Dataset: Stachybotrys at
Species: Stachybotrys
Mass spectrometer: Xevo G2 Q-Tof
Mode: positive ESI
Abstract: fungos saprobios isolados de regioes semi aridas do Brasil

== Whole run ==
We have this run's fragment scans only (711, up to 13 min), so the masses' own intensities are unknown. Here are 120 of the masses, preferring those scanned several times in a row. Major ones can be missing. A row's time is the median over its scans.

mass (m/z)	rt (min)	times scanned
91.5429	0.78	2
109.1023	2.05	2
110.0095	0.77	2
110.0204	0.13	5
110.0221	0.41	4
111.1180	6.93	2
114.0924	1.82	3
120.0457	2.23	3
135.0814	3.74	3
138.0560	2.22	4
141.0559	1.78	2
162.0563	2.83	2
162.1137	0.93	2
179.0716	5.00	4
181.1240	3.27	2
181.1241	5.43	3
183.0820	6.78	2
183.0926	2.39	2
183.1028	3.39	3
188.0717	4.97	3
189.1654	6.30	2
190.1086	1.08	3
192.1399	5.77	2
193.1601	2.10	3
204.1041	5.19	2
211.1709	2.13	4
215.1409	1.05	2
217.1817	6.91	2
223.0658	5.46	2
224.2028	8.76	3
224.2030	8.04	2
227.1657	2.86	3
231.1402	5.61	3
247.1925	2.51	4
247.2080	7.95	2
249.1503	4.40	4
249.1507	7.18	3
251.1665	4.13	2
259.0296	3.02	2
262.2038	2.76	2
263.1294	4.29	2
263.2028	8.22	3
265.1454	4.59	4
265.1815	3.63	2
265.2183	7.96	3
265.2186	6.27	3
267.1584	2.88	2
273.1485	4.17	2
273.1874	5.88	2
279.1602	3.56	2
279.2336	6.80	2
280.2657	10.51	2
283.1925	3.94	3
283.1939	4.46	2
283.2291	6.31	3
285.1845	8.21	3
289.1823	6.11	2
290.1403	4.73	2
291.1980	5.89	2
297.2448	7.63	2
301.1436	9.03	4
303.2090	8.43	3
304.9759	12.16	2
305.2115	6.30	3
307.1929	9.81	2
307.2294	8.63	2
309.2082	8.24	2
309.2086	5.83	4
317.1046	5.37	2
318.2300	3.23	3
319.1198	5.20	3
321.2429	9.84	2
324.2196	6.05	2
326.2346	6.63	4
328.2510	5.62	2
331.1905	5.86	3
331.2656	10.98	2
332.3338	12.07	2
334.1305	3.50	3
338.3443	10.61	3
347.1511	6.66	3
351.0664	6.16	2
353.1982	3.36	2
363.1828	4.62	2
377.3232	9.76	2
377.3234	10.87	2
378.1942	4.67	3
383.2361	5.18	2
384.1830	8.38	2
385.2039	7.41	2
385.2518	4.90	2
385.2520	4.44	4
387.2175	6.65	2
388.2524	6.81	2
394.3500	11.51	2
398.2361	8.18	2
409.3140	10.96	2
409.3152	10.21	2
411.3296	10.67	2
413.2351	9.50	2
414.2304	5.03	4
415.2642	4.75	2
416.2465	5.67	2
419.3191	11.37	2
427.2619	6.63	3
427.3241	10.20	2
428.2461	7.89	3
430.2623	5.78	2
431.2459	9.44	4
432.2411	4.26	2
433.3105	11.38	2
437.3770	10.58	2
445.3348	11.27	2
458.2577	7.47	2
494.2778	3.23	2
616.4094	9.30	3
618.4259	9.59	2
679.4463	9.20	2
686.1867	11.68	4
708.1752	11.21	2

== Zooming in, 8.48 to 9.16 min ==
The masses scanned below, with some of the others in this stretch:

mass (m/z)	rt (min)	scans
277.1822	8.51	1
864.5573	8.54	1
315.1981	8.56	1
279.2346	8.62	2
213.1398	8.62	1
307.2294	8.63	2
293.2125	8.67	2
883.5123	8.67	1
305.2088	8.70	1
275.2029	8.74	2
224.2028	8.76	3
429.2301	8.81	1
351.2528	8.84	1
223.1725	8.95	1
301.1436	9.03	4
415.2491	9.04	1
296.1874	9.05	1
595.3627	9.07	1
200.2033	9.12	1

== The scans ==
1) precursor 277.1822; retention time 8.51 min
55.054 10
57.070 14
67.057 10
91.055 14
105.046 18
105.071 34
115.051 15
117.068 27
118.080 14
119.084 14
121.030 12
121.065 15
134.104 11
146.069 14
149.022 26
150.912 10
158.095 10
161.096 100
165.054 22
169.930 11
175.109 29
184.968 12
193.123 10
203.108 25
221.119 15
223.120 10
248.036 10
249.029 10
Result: Ion C17H25O3+, likely [M+H]+ of C17H24O3; structure open.

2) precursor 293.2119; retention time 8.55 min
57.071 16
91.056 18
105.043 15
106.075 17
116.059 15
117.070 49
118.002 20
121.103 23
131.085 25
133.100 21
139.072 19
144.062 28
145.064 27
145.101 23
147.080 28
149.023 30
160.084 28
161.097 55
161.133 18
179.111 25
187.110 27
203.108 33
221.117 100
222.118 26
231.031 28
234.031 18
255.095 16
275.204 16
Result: Tentative composition C18H29O3+. This scan alone may not settle the call. Some main peaks are unassigned, so the spectrum may be mixed.

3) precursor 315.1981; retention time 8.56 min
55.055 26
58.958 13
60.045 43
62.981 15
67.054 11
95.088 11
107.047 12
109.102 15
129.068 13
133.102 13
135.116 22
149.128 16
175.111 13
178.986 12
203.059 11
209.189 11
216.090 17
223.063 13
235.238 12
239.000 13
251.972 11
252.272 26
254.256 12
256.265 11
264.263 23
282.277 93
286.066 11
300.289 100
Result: Tentative composition C20H27O3+. Some main peaks are unassigned, so the spectrum may be mixed.

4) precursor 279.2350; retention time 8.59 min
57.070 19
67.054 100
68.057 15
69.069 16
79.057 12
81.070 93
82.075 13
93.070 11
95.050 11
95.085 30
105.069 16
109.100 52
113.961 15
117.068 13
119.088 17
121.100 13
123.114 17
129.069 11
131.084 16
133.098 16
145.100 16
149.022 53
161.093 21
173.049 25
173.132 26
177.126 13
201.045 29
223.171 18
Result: Ion formula C18H31O2+; adduct and structure open. Estimated probability 0.99.
Annotated peaks: 177.126 C12H17O+ loss of C6H14O | 145.100 C11H13+ | 131.084 C10H11+ | 129.069 C10H9+ | 109.100 C8H13+ loss of C10H18O2 | 105.069 C8H9+ loss of C10H22O2 | 95.085 C7H11+ loss of C11H20O2 | 93.070 C7H9+ loss of C11H22O2 | 81.070 C6H9+ loss of C12H22O2 | 69.069 C5H9+ | 67.054 C5H7+ | 57.070 C4H9+

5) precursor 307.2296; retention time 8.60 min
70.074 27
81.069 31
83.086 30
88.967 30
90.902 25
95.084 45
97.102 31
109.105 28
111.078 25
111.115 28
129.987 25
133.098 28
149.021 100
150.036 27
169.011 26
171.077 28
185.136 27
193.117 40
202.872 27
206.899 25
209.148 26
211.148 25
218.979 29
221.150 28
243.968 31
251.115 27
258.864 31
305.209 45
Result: Ion formula C19H31O3+; adduct and structure open. Some main peaks are unassigned, so the spectrum may be mixed.

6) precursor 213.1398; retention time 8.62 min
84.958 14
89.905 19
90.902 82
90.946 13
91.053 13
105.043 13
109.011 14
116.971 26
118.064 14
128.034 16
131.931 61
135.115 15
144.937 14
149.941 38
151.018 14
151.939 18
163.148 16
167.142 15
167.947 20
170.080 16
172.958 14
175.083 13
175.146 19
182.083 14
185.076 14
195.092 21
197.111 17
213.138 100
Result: Fragments with one fitting formula: 163.148 C12H19+, 118.064 C8H8N+. Formula: undetermined. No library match.

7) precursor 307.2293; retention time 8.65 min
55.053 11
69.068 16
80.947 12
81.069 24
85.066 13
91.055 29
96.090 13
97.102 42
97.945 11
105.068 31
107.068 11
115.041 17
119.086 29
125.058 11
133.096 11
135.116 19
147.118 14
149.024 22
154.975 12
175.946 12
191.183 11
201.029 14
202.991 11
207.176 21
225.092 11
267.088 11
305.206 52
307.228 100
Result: Ion formula C19H31O3+; adduct and structure open.

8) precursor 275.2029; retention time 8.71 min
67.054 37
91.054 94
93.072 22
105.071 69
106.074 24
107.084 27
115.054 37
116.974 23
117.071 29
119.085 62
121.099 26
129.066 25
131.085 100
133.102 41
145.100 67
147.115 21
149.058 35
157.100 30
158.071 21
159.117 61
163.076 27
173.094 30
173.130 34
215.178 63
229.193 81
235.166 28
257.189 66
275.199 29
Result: Ion formula C18H27O2+; adduct and structure open.

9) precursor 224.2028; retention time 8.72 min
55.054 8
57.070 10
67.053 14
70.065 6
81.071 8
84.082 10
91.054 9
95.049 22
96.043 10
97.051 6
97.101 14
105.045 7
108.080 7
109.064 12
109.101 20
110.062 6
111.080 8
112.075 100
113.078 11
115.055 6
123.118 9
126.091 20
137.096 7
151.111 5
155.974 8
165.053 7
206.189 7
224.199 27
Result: Ion formula C14H26NO+; adduct and structure open. Estimated probability 0.99.
Annotated peaks: 224.199 C14H26NO+ precursor | 206.189 C14H24N+ loss of H2O | 151.111 C10H15O+ loss of C4H11N | 137.096 C9H13O+ loss of C5H13N | 126.091 C7H12NO+ loss of C7H14 | 112.075 C6H10NO+ loss of C8H16 | 111.080 C7H11O+ loss of C7H15N | 109.101 C8H13+ loss of C6H13NO | 109.064 C7H9O+ loss of C7H17N | 108.080 C7H10N+ loss of C7H16O | 97.101 C7H13+ loss of C7H13NO | 96.043 C5H6NO+ loss of C9H20 | 95.049 C6H7O+ loss of C8H19N | 91.054 C7H7+ | 81.071 C6H9+ loss of C8H17NO | 70.065 C4H8N+ loss of C10H18O | 67.053 C5H7+ loss of C9H19NO | 57.070 C4H9+ loss of C10H17NO | 55.054 C4H7+ loss of C10H19NO

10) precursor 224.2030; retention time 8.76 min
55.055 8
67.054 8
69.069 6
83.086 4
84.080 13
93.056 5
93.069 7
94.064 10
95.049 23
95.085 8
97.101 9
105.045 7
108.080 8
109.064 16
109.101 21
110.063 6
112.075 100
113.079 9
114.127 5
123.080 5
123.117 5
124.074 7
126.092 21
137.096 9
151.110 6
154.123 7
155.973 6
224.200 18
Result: Ion C14H26NO+, likely [M+H]+ of C14H25NO; structure open. Estimated probability 0.95.
Annotated peaks: 224.200 C14H26NO+ precursor | 154.123 C9H16NO+ loss of C5H10 | 137.096 C9H13O+ loss of C5H13N | 126.092 C7H12NO+ loss of C7H14 | 124.074 C7H10NO+ loss of C7H16 | 123.117 C9H15+ loss of C5H11NO | 123.080 C8H11O+ loss of C6H15N | 114.127 C7H16N+ loss of C7H10O | 112.075 C6H10NO+ loss of C8H16 | 109.101 C8H13+ loss of C6H13NO | 109.064 C7H9O+ loss of C7H17N | 108.080 C7H10N+ loss of C7H16O | 97.101 C7H13+ loss of C7H13NO | 95.085 C7H11+ loss of C7H15NO | 95.049 C6H7O+ loss of C8H19N | 94.064 C6H8N+ loss of C8H18O | 93.069 C7H9+ loss of C7H17NO | 84.080 C5H10N+ loss of C9H16O | 83.086 C6H11+ loss of C8H15NO | 69.069 C5H9+ loss of C9H17NO | 67.054 C5H7+ loss of C9H19NO | 55.055 C4H7+ loss of C10H19NO

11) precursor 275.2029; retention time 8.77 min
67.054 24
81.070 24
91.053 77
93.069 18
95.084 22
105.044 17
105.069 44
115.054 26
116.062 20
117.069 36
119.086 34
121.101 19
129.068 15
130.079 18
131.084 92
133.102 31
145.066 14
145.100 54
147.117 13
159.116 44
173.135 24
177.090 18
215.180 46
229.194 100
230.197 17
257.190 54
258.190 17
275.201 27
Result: Ion formula C18H27O2+; adduct and structure open. Estimated probability 1.00.
Annotated peaks: 275.201 C18H27O2+ precursor | 257.190 C18H25O+ loss of H2O | 229.194 C17H25+ loss of CH2O2 | 215.180 C16H23+ loss of C2H4O2 | 177.090 C11H13O2+ loss of C7H14 | 159.116 C12H15+ loss of C6H12O2 | 147.117 C11H15+ loss of C7H12O2 | 145.100 C11H13+ loss of C7H14O2 | 133.102 C10H13+ loss of C8H14O2 | 131.084 C10H11+ loss of C8H16O2 | 121.101 C9H13+ loss of C9H14O2 | 119.086 C9H11+ loss of C9H16O2 | 117.069 C9H9+ loss of C9H18O2 | 116.062 C9H8+• | 115.054 C9H7+ loss of C9H20O2 | 105.069 C8H9+ loss of C10H18O2 | 95.084 C7H11+ loss of C11H16O2 | 93.069 C7H9+ loss of C11H18O2 | 91.053 C7H7+ loss of C11H20O2 | 81.070 C6H9+ loss of C12H18O2 | 67.054 C5H7+

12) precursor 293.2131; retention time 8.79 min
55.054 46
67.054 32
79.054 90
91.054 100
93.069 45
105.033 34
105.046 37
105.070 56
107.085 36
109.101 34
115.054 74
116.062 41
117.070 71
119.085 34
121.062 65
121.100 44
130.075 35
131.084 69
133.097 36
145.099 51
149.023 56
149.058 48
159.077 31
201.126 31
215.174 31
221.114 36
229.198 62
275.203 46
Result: Ion formula C18H29O3+; adduct and structure open. Estimated probability 0.99.
Annotated peaks: 131.084 C10H11+ loss of C8H18O3 | 121.100 C9H13+ loss of C9H16O3 | 119.085 C9H11+ loss of C9H18O3 | 117.070 C9H9+ loss of C9H20O3 | 116.062 C9H8+• | 115.054 C9H7+ | 109.101 C8H13+ loss of C10H16O3 | 107.085 C8H11+ loss of C10H18O3 | 105.070 C8H9+ loss of C10H20O3 | 105.033 C7H5O+ loss of C11H24O2 | 93.069 C7H9+ | 91.054 C7H7+ | 79.054 C6H7+ | 67.054 C5H7+ | 55.054 C4H7+

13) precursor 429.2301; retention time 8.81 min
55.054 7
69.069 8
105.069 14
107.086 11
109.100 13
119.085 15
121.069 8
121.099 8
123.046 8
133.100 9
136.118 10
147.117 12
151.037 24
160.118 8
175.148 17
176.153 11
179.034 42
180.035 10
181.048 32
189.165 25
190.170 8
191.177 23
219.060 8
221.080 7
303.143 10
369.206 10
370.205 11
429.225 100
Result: Ion formula C25H33O6+; adduct and structure open.

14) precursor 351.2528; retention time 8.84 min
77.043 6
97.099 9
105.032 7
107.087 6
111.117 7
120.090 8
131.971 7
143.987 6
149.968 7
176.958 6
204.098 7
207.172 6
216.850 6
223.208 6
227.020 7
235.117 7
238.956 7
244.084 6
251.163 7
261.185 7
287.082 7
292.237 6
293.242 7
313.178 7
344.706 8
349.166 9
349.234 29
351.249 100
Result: Fragments with one fitting formula: 111.117 C8H15+. Formula: undetermined. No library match.

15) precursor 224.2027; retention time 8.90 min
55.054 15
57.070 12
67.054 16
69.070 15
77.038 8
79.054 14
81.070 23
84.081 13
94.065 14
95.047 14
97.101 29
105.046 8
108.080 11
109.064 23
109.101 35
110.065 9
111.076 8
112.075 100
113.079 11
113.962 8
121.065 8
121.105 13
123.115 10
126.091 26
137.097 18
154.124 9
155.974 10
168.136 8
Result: Ion C14H26NO+, likely [M+H]+ of C14H25NO; structure open. Estimated probability 0.94.
Annotated peaks: 126.091 C7H12NO+ loss of C7H14 | 121.065 C8H9O+ | 112.075 C6H10NO+ loss of C8H16 | 109.101 C8H13+ loss of C6H13NO | 109.064 C7H9O+ loss of C7H17N | 108.080 C7H10N+ loss of C7H16O | 97.101 C7H13+ loss of C7H13NO | 94.065 C6H8N+ loss of C8H18O | 84.081 C5H10N+ loss of C9H16O | 81.070 C6H9+ loss of C8H17NO | 79.054 C6H7+ loss of C8H19NO | 77.038 C6H5+ | 69.070 C5H9+ loss of C9H17NO | 67.054 C5H7+ loss of C9H19NO | 57.070 C4H9+ loss of C10H17NO | 55.054 C4H7+ loss of C10H19NO

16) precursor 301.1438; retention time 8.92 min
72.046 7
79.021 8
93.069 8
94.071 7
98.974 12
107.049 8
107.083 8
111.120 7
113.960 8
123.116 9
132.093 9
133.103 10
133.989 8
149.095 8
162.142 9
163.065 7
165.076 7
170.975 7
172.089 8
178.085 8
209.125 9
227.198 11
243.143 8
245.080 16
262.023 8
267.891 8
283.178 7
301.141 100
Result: Tentative composition C16H22NaO4+.

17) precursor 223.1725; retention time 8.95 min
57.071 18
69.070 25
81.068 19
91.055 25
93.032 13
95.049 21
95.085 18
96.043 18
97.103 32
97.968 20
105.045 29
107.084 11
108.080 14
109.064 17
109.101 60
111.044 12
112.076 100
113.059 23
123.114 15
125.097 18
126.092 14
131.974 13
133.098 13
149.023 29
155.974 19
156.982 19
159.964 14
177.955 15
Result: Tentative composition C14H23O2+. Some main peaks are unassigned, so the spectrum may be mixed.

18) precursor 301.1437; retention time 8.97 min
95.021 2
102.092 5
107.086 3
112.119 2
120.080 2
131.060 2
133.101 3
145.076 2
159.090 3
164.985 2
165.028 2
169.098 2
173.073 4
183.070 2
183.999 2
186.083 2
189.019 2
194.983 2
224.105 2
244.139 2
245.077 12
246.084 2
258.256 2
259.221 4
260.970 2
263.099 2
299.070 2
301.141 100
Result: Mass differences fit C4H8 to 245.077, C5H8O4 to 169.098. Fragments with one fitting formula: 133.101 C10H13+, 131.060 C8H7N2+, 107.086 C8H11+, 102.092 C5H12NO+. Formula: undetermined. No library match.

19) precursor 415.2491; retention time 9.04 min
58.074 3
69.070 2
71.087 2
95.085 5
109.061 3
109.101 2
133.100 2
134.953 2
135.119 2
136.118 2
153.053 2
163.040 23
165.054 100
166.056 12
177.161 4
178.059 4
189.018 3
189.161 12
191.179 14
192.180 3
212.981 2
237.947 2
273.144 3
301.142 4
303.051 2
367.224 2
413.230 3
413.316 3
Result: Ion C25H35O5+, likely [M+H]+ of C25H34O5; structure open. Estimated probability 0.89.
Annotated peaks: 191.179 C14H23+ | 165.054 C9H9O3+ | 163.040 C9H7O3+ | 95.085 C7H11+

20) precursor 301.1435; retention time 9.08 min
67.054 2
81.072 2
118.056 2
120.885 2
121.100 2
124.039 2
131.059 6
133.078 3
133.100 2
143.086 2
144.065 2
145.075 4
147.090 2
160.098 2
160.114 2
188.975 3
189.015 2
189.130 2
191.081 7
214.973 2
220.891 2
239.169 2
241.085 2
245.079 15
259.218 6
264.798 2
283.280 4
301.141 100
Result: [M+Na]+ of C16H22O4; a weak lead is Dibutyl phthalate, CCCCOC(=O)c1ccccc1C(=O)OCCCC or something close to it.

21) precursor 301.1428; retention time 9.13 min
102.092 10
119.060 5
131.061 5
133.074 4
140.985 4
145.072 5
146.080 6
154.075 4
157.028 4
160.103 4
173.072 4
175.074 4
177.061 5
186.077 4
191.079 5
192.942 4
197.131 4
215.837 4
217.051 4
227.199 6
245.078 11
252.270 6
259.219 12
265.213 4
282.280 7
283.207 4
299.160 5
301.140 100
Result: Tentative composition C16H22NaO4+. This scan alone may not settle the call.

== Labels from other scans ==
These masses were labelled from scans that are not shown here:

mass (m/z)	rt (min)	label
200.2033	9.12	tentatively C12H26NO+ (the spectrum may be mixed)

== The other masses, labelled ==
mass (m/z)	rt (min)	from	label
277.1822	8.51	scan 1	probably C17H24O3 [M+H]+
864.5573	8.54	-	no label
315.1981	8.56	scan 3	tentatively C20H27O3+ (the spectrum may be mixed)
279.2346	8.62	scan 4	C18H31O2+
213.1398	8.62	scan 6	no label
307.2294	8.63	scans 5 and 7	probably C19H31O3+ (the spectrum may be mixed)
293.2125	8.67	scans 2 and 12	tentatively C18H29O3+ (the spectrum may be mixed)
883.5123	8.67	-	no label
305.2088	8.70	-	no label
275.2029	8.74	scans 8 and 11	probably C18H27O2+
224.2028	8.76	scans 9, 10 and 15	probably C14H25NO [M+H]+
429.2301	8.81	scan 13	probably C25H33O6+
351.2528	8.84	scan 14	no label
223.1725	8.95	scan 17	tentatively C14H23O2+ (the spectrum may be mixed)
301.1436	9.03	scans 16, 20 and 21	tentatively Dibutyl phthalate or an isomer, C16H22O4 [M+Na]+, usually a lab contaminant
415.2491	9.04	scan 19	probably C25H34O5 [M+H]+
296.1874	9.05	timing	probably [M+NH4]+ of the molecule that gives 301.1436 (tentatively Dibutyl phthalate or an isomer), usually a lab contaminant
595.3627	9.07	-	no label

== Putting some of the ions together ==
- At 9.03 min, 2 masses probably come from one molecule, tentatively Dibutyl phthalate or an isomer (C16H22O4), usually a lab contaminant: 301.1436 [M+Na]+ and 296.1874 [M+NH4]+.